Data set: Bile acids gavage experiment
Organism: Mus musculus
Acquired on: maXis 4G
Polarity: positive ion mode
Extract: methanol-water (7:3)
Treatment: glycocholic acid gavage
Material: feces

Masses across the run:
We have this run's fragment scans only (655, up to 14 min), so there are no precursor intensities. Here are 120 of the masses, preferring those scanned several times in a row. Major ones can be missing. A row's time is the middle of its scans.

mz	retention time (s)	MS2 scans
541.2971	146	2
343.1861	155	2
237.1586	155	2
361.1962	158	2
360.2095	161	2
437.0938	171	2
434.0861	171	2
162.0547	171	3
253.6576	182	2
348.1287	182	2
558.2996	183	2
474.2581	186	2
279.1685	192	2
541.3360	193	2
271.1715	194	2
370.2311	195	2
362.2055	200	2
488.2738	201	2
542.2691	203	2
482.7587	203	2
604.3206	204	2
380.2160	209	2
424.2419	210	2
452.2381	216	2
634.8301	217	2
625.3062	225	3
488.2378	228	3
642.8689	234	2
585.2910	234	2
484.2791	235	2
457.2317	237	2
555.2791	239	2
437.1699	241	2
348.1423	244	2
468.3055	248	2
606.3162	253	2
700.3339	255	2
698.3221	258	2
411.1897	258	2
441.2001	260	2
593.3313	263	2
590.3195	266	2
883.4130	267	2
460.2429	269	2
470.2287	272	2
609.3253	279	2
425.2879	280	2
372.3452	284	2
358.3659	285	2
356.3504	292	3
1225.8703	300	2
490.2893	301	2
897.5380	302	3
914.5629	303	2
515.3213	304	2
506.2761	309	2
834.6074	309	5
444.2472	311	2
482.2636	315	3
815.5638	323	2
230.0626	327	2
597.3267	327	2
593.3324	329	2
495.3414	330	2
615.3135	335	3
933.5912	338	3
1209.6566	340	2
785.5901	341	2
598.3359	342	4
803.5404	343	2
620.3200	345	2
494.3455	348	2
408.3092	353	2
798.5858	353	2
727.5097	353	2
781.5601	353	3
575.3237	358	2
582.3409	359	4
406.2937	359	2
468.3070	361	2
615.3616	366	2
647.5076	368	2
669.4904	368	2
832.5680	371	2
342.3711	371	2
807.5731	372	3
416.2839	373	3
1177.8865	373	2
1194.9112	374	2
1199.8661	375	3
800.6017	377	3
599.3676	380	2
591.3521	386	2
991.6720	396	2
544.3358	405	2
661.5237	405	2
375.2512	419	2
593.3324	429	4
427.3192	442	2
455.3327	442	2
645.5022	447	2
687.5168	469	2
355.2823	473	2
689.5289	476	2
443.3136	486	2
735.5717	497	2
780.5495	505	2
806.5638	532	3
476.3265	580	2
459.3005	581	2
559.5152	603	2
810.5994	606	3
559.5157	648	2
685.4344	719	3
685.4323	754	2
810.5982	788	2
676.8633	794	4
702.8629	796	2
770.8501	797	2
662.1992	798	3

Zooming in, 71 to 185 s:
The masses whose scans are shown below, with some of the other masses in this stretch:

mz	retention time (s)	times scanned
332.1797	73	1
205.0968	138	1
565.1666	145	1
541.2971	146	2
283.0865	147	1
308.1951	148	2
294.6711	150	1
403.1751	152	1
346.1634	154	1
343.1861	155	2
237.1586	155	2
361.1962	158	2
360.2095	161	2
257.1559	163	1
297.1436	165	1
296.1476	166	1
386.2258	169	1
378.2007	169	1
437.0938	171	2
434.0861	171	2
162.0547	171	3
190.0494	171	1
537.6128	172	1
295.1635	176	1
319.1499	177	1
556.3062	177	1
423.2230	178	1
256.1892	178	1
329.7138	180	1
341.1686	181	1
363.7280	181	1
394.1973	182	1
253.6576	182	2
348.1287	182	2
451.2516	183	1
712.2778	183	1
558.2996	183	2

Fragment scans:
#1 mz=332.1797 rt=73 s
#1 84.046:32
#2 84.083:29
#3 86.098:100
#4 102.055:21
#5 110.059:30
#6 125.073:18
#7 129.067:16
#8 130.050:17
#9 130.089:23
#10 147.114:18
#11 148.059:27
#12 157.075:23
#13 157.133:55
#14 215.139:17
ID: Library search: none. No confident formula. By mass alone: 130.050 C5H8NO3+, 102.055 C4H8NO2+, 86.098 C5H12N+.

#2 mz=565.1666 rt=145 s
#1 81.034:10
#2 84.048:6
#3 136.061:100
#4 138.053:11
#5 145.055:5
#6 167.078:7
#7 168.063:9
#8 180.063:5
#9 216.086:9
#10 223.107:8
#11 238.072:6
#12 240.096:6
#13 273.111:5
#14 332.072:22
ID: Ion formula probably C20H26N10O8P+.
Ranked candidates for C20H25N10O8P [M+H]+: dApdA, Nc1ncnc2c1ncn2C1CC(O)C(COP(=O)(O)OC2CC(n3cnc4c(N)ncnc43)OC2CO)O1, p=0.22; Cc1cn(C2CC(N=[N+]=[N-])C(COP(=O)(O)OCC3CCC(n4cnc5c(N)ncnc54)O3)O2)c(=O)[nH]c1=O, p=0.11; Nc1ncnc2c1ncn2C1CC(O)C(COP(=O)(O)OCC2OC(n3cnc4c(N)ncnc43)CC2O)O1, p=0.09; other, p=0.58
Assigned peaks: 136.061 C4H10NO4+; 81.034 C5H5O+

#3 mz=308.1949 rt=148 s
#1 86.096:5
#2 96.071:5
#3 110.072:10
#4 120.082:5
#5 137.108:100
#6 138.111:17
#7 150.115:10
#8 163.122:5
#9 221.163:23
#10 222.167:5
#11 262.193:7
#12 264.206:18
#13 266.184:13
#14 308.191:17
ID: C16H26N3O3+; most likely C16H25N3O3 as [M+H]+. No structure assigned. This scan alone may not settle the call.
Assigned peaks: 264.206 C15H26N3O+ (CO2 lost); 262.193 C15H24N3O+ (CH2O2 lost); 150.115 C9H14N2+•; 137.108 C8H13N2+; 120.082 C8H10N+; 86.096 C5H12N+

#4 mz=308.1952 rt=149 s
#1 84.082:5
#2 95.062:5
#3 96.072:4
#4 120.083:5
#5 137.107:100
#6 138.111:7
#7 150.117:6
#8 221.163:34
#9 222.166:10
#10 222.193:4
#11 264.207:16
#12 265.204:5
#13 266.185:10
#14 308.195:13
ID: C16H26N3O3+; most likely C16H25N3O3 as [M+H]+. No structure assigned. This scan alone may not settle the call.
Assigned peaks: 308.195 precursor; 264.207 C15H26N3O+ (CO2 lost); 137.107 C8H13N2+; 84.082 C5H10N+

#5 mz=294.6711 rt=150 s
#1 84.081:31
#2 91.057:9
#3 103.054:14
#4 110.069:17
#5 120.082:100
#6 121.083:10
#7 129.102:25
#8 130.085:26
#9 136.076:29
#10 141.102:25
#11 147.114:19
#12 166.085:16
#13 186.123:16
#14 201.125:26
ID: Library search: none. No confident formula. By mass alone: 84.081 C5H10N+.

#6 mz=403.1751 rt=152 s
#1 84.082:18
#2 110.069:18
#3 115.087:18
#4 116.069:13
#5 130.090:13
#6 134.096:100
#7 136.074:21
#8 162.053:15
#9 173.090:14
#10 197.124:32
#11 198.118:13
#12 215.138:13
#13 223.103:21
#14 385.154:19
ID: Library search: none. No confident formula. By mass alone: 134.096 C9H12N+, 115.087 C5H11N2O+, 84.082 C5H10N+.

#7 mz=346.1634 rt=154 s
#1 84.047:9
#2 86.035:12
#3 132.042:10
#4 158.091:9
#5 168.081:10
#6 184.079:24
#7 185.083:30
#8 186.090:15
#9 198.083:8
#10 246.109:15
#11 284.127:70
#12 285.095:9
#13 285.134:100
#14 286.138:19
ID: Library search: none. No confident formula.

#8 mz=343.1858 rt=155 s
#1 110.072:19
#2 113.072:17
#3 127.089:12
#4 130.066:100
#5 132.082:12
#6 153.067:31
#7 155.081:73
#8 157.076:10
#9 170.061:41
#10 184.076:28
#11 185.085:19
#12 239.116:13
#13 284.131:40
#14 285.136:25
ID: Tentatively NC(N)=NCCCC1NC(=O)C(Cc2c[nH]c3ccccc23)NC1=O or a related isomer (C17H22N6O2, [M+H]+). This scan alone may not settle the call.
Assigned peaks: 285.136 C15H17N4O2+ (C2H6N2 lost); 239.116 C13H13N5+•; 184.076 C12H10NO+; 170.061 C11H8NO+; 157.076 C10H9N2+; 155.081 C7H11N2O2+; 153.067 C7H9N2O2+; 130.066 C9H8N+; 113.072 C5H9N2O+; 110.072 C5H8N3+

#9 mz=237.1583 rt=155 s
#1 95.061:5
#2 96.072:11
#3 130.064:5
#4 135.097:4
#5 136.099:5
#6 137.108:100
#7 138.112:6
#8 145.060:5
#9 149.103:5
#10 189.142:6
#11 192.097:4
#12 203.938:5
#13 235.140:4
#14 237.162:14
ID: Ion formula probably C13H21N2O2+. This scan alone may not settle the call.
Assigned peaks: 237.162 precursor; 137.108 C8H13N2+; 95.061 C5H7N2+

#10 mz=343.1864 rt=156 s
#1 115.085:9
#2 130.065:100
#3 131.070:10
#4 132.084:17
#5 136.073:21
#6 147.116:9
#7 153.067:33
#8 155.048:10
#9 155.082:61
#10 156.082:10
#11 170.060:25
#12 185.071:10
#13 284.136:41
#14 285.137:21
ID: Tentatively NC(N)=NCCCC1NC(=O)C(Cc2c[nH]c3ccccc23)NC1=O or a related isomer (C17H22N6O2, [M+H]+). Likely class: Indoles and derivatives. This scan alone may not settle the call.
Assigned peaks: 285.137 C15H17N4O2+ (C2H6N2 lost); 185.071 C11H9N2O+; 170.060 C11H8NO+; 156.082 C11H10N+; 155.082 C7H11N2O2+; 153.067 C7H9N2O2+; 130.065 C9H8N+

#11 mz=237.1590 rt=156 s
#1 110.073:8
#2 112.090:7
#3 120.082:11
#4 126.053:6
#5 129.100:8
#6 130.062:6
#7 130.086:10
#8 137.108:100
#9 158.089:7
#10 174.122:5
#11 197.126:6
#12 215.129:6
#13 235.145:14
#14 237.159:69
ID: C13H21N2O2+; most likely C13H20N2O2 as [M+H]+. No structure assigned.
Assigned peaks: 237.159 precursor; 137.108 C8H13N2+; 130.086 C6H12NO2+; 120.082 C8H10N+

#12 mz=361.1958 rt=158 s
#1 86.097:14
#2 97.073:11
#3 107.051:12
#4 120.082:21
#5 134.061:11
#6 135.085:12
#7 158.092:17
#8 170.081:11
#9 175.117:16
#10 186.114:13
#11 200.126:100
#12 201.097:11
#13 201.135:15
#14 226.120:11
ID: Ion formula probably C16H29N2O7+. This scan alone may not settle the call.

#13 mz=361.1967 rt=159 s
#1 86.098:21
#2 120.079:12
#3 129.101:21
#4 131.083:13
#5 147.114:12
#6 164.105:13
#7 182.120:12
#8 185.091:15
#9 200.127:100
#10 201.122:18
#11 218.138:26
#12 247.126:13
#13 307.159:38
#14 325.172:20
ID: Ion formula probably C16H29N2O7+. This scan alone may not settle the call.
Assigned peaks: 218.138 C10H20NO4+; 200.127 C10H18NO3+; 147.114 C6H15N2O2+; 86.098 C5H12N+

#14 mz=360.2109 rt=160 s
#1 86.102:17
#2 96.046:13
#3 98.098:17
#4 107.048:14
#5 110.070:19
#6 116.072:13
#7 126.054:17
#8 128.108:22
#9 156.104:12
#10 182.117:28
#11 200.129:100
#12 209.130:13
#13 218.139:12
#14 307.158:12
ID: Ion formula probably C16H30N3O6+. This spectrum alone may not be enough to confirm it.
Assigned peaks: 218.139 C10H20NO4+; 200.129 C10H18NO3+; 182.117 C10H16NO2+; 128.108 C7H14NO+; 110.070 C5H8N3+; 107.048 C5H5N3+•

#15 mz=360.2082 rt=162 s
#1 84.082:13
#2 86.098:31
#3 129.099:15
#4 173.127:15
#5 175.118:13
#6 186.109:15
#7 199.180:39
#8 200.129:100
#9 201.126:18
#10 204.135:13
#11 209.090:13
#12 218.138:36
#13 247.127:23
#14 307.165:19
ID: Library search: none. No confident formula. By mass alone: 86.098 C5H12N+.

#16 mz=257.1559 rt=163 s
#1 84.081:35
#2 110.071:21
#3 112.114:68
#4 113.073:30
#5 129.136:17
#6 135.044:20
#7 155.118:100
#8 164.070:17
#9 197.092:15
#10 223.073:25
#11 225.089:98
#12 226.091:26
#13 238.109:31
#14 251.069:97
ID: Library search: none. No confident formula.

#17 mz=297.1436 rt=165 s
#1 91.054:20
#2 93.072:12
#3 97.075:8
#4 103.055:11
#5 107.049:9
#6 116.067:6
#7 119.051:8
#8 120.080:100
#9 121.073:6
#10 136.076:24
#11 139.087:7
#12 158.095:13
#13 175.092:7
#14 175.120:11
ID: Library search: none. Tentative formulas, best first: C14H21N2O5+ 0.87. If right, neutral C14H20N2O5, [M+H]+. If C14H21N2O5+: peaks explained: 139.087 C7H11N2O+, 136.076 C8H10NO+, 120.080 C8H10N+, 107.049 C7H7O+, 103.055 C8H7+, 91.054 C7H7+.

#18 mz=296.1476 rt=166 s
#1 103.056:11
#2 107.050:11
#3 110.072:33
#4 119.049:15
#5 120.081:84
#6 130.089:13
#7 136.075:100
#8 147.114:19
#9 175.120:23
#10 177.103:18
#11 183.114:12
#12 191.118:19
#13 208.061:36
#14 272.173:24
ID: Ion formula probably C15H22NO5+.
Assigned peaks: 208.061 C10H10NO4+ (C5H12O lost); 136.075 C8H10NO+; 120.081 C8H10N+; 119.049 C8H7O+; 107.050 C7H7O+

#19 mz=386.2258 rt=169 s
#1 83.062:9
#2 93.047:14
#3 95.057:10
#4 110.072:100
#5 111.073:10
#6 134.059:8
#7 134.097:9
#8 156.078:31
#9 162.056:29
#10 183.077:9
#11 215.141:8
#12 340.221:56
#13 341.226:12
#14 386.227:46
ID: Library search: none. No confident formula. Mass differences fit CH2O2 to 340.221. By mass alone: 134.097 C9H12N+.

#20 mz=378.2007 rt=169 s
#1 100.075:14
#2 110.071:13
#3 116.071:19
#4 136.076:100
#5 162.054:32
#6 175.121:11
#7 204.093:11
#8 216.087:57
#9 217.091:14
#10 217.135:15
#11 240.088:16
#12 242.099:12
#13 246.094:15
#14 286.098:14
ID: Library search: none. No confident formula. By mass alone: 116.071 C5H10NO2+.

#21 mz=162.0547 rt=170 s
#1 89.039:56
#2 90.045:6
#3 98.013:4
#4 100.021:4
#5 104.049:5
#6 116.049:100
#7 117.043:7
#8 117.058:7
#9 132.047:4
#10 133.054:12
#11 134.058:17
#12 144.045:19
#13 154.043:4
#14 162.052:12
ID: C9H8NO2+; most likely C9H7NO2 as [M+H]+. No structure assigned. Likely class: Quinolines and derivatives.
Ranked candidates for C9H7NO2 [M+H]+: 2,8-Quinolinediol, O=c1ccc2cccc(O)c2[nH]1, p=0.14; quinoline-2,6-diol, Oc1ccc2nc(O)ccc2c1, p=0.06; 5-hydroxy-1H-quinolin-2-one, O=c1ccc2c(O)cccc2[nH]1, p=0.04; other, p=0.76
Assigned peaks: 144.045 C9H6NO+ (H2O lost); 133.054 C8H7NO+•; 116.049 C8H6N+ (CH2O2 lost); 104.049 C7H6N+ (C2H2O2 lost); 89.039 C7H5+ (C2H3NO2 lost)

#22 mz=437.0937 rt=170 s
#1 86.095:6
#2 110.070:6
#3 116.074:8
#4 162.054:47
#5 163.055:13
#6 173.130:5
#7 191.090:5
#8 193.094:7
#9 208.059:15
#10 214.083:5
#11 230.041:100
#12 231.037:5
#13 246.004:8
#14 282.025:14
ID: Ion formula probably C20H18N2NaO8+. This scan alone may not settle the call.
Assigned peaks: 282.025 C11H8NO8+; 231.037 C9H8N2NaO4+; 214.083 C11H13NNaO2+; 208.059 C8H11NNaO4+; 162.054 C9H8NO2+

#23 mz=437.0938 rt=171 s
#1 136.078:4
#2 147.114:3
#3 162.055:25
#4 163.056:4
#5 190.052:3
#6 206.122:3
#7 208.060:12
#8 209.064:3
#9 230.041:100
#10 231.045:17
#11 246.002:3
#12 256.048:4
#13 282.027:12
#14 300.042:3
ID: Ion formula probably C20H18N2NaO8+.
Assigned peaks: 282.027 C11H8NO8+; 208.060 C10H10NO4+; 162.055 C9H8NO2+

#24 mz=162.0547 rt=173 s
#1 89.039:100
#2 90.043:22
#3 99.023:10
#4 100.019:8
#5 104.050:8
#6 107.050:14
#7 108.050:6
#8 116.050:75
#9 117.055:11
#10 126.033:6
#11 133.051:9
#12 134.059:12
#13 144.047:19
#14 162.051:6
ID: C9H8NO2+; most likely C9H7NO2 as [M+H]+. No structure assigned. Likely class: Quinolines and derivatives.
Ranked candidates for C9H7NO2 [M+H]+: 2,8-Quinolinediol, O=c1ccc2cccc(O)c2[nH]1, p=0.14; quinoline-2,6-diol, Oc1ccc2nc(O)ccc2c1, p=0.06; 5-hydroxy-1H-quinolin-2-one, O=c1ccc2c(O)cccc2[nH]1, p=0.04; other, p=0.76
Assigned peaks: 116.050 C8H6N+ (CH2O2 lost); 107.050 C7H7O+ (C2HNO lost); 104.050 C7H6N+ (C2H2O2 lost); 89.039 C7H5+ (C2H3NO2 lost)

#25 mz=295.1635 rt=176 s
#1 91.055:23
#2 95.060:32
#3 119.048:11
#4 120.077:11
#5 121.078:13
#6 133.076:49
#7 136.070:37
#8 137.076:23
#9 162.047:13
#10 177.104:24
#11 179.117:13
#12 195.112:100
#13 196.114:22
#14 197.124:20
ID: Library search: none. No confident formula. By mass alone: 95.060 C5H7N2+, 91.055 C7H7+.

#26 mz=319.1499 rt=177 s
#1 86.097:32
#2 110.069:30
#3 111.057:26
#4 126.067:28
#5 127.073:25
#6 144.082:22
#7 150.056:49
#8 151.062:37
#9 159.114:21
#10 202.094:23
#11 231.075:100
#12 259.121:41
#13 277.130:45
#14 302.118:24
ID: C14H19N6O3+; most likely C14H18N6O3 as [M+H]+. No structure assigned. This scan alone may not settle the call.
Assigned peaks: 277.130 C13H17N4O3+ (CH2N2 lost); 259.121 C13H15N4O2+ (CH4N2O lost); 202.094 C6H12N5O3+; 159.114 C7H15N2O2+; 151.062 C6H7N4O+; 150.056 C8H8NO2+; 144.082 C10H10N+; 126.067 C5H8N3O+; 86.097 C5H12N+

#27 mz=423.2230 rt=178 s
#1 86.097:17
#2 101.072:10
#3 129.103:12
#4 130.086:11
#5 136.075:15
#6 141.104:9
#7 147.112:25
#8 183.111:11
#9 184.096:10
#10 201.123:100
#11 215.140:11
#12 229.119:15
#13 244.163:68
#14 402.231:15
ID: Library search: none. No confident formula. By mass alone: 147.112 C6H15N2O2+, 129.103 C6H13N2O+, 101.072 C4H9N2O+, 86.097 C5H12N+.

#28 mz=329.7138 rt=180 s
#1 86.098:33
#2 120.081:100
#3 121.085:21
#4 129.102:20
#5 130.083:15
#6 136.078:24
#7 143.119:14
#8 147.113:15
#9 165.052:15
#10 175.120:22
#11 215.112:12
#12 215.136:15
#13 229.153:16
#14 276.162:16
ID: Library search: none. No confident formula. By mass alone: 120.081 C8H10N+.

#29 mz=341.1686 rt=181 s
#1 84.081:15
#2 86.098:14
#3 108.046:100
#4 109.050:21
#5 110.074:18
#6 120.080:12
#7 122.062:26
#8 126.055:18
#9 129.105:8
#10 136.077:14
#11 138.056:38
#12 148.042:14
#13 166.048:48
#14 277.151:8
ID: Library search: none. No confident formula. By mass alone: 136.077 C8H10NO+, 84.081 C5H10N+.

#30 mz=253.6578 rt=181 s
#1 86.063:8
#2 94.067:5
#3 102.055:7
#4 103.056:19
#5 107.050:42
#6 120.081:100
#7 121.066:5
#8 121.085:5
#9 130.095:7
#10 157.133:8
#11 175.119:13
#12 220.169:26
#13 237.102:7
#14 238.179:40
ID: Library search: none. No confident formula.

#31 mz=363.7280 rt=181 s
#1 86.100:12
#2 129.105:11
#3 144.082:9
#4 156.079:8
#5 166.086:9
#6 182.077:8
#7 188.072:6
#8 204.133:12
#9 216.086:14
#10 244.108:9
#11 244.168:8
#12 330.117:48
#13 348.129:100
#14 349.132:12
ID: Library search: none. No confident formula. By mass alone: 144.082 C10H10N+.

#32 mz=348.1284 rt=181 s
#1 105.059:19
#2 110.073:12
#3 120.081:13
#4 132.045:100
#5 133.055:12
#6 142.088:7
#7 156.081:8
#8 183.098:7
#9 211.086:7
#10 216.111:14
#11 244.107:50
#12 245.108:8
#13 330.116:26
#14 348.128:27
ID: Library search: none. No confident formula. By mass alone: 156.081 C11H10N+, 142.088 C7H12NO2+, 120.081 C8H10N+.

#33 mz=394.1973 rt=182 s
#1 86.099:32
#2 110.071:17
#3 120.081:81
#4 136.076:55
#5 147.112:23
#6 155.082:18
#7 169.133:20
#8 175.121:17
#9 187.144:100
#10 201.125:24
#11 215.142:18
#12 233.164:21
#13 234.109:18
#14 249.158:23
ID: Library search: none. No confident formula. By mass alone: 120.081 C8H10N+, 110.071 C5H8N3+.

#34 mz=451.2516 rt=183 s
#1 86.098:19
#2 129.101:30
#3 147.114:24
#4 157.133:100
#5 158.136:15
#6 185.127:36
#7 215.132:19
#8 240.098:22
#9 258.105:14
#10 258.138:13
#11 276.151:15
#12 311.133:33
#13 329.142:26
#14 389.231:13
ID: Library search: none. No confident formula.

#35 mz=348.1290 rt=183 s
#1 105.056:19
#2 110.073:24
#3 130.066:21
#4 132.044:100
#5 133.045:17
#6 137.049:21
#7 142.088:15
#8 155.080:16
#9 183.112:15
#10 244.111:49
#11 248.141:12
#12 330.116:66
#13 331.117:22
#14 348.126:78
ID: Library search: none. No confident formula. By mass alone: 130.066 C9H8N+.

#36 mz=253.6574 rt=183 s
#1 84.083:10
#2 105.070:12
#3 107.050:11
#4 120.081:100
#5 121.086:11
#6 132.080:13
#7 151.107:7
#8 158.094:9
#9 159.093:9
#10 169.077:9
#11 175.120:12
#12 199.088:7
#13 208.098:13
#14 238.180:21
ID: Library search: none. No confident formula.

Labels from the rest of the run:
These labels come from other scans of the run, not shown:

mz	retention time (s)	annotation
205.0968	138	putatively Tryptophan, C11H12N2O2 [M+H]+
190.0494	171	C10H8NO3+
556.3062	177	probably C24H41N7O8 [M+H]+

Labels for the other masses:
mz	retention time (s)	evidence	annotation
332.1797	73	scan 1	unlabelled
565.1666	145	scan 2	tentatively C20H26N10O8P+
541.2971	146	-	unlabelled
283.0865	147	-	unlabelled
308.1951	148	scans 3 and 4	probably C16H25N3O3 [M+H]+
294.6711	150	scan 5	unlabelled
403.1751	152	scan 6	unlabelled
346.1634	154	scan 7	unlabelled
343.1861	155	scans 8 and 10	tentatively NC(N)=NCCCC1NC(=O)C(Cc2c[nH]c3ccccc23)NC1=O or an isomer, C17H22N6O2 [M+H]+
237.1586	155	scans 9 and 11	probably C13H20N2O2 [M+H]+
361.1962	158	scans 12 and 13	tentatively C16H29N2O7+
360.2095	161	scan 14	tentatively C16H30N3O6+
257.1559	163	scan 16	unlabelled
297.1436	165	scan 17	unlabelled
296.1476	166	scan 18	tentatively C15H22NO5+
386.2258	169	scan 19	unlabelled
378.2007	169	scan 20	unlabelled
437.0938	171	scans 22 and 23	tentatively C20H18N2NaO8+
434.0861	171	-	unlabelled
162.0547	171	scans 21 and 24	probably C9H7NO2 [M+H]+
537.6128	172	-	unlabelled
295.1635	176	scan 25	unlabelled
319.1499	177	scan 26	probably C14H18N6O3 [M+H]+
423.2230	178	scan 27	unlabelled
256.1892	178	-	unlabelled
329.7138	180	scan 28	unlabelled
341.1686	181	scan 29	unlabelled
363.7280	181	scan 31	unlabelled
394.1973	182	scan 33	unlabelled
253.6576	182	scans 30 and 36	unlabelled
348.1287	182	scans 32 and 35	unlabelled
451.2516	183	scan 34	unlabelled
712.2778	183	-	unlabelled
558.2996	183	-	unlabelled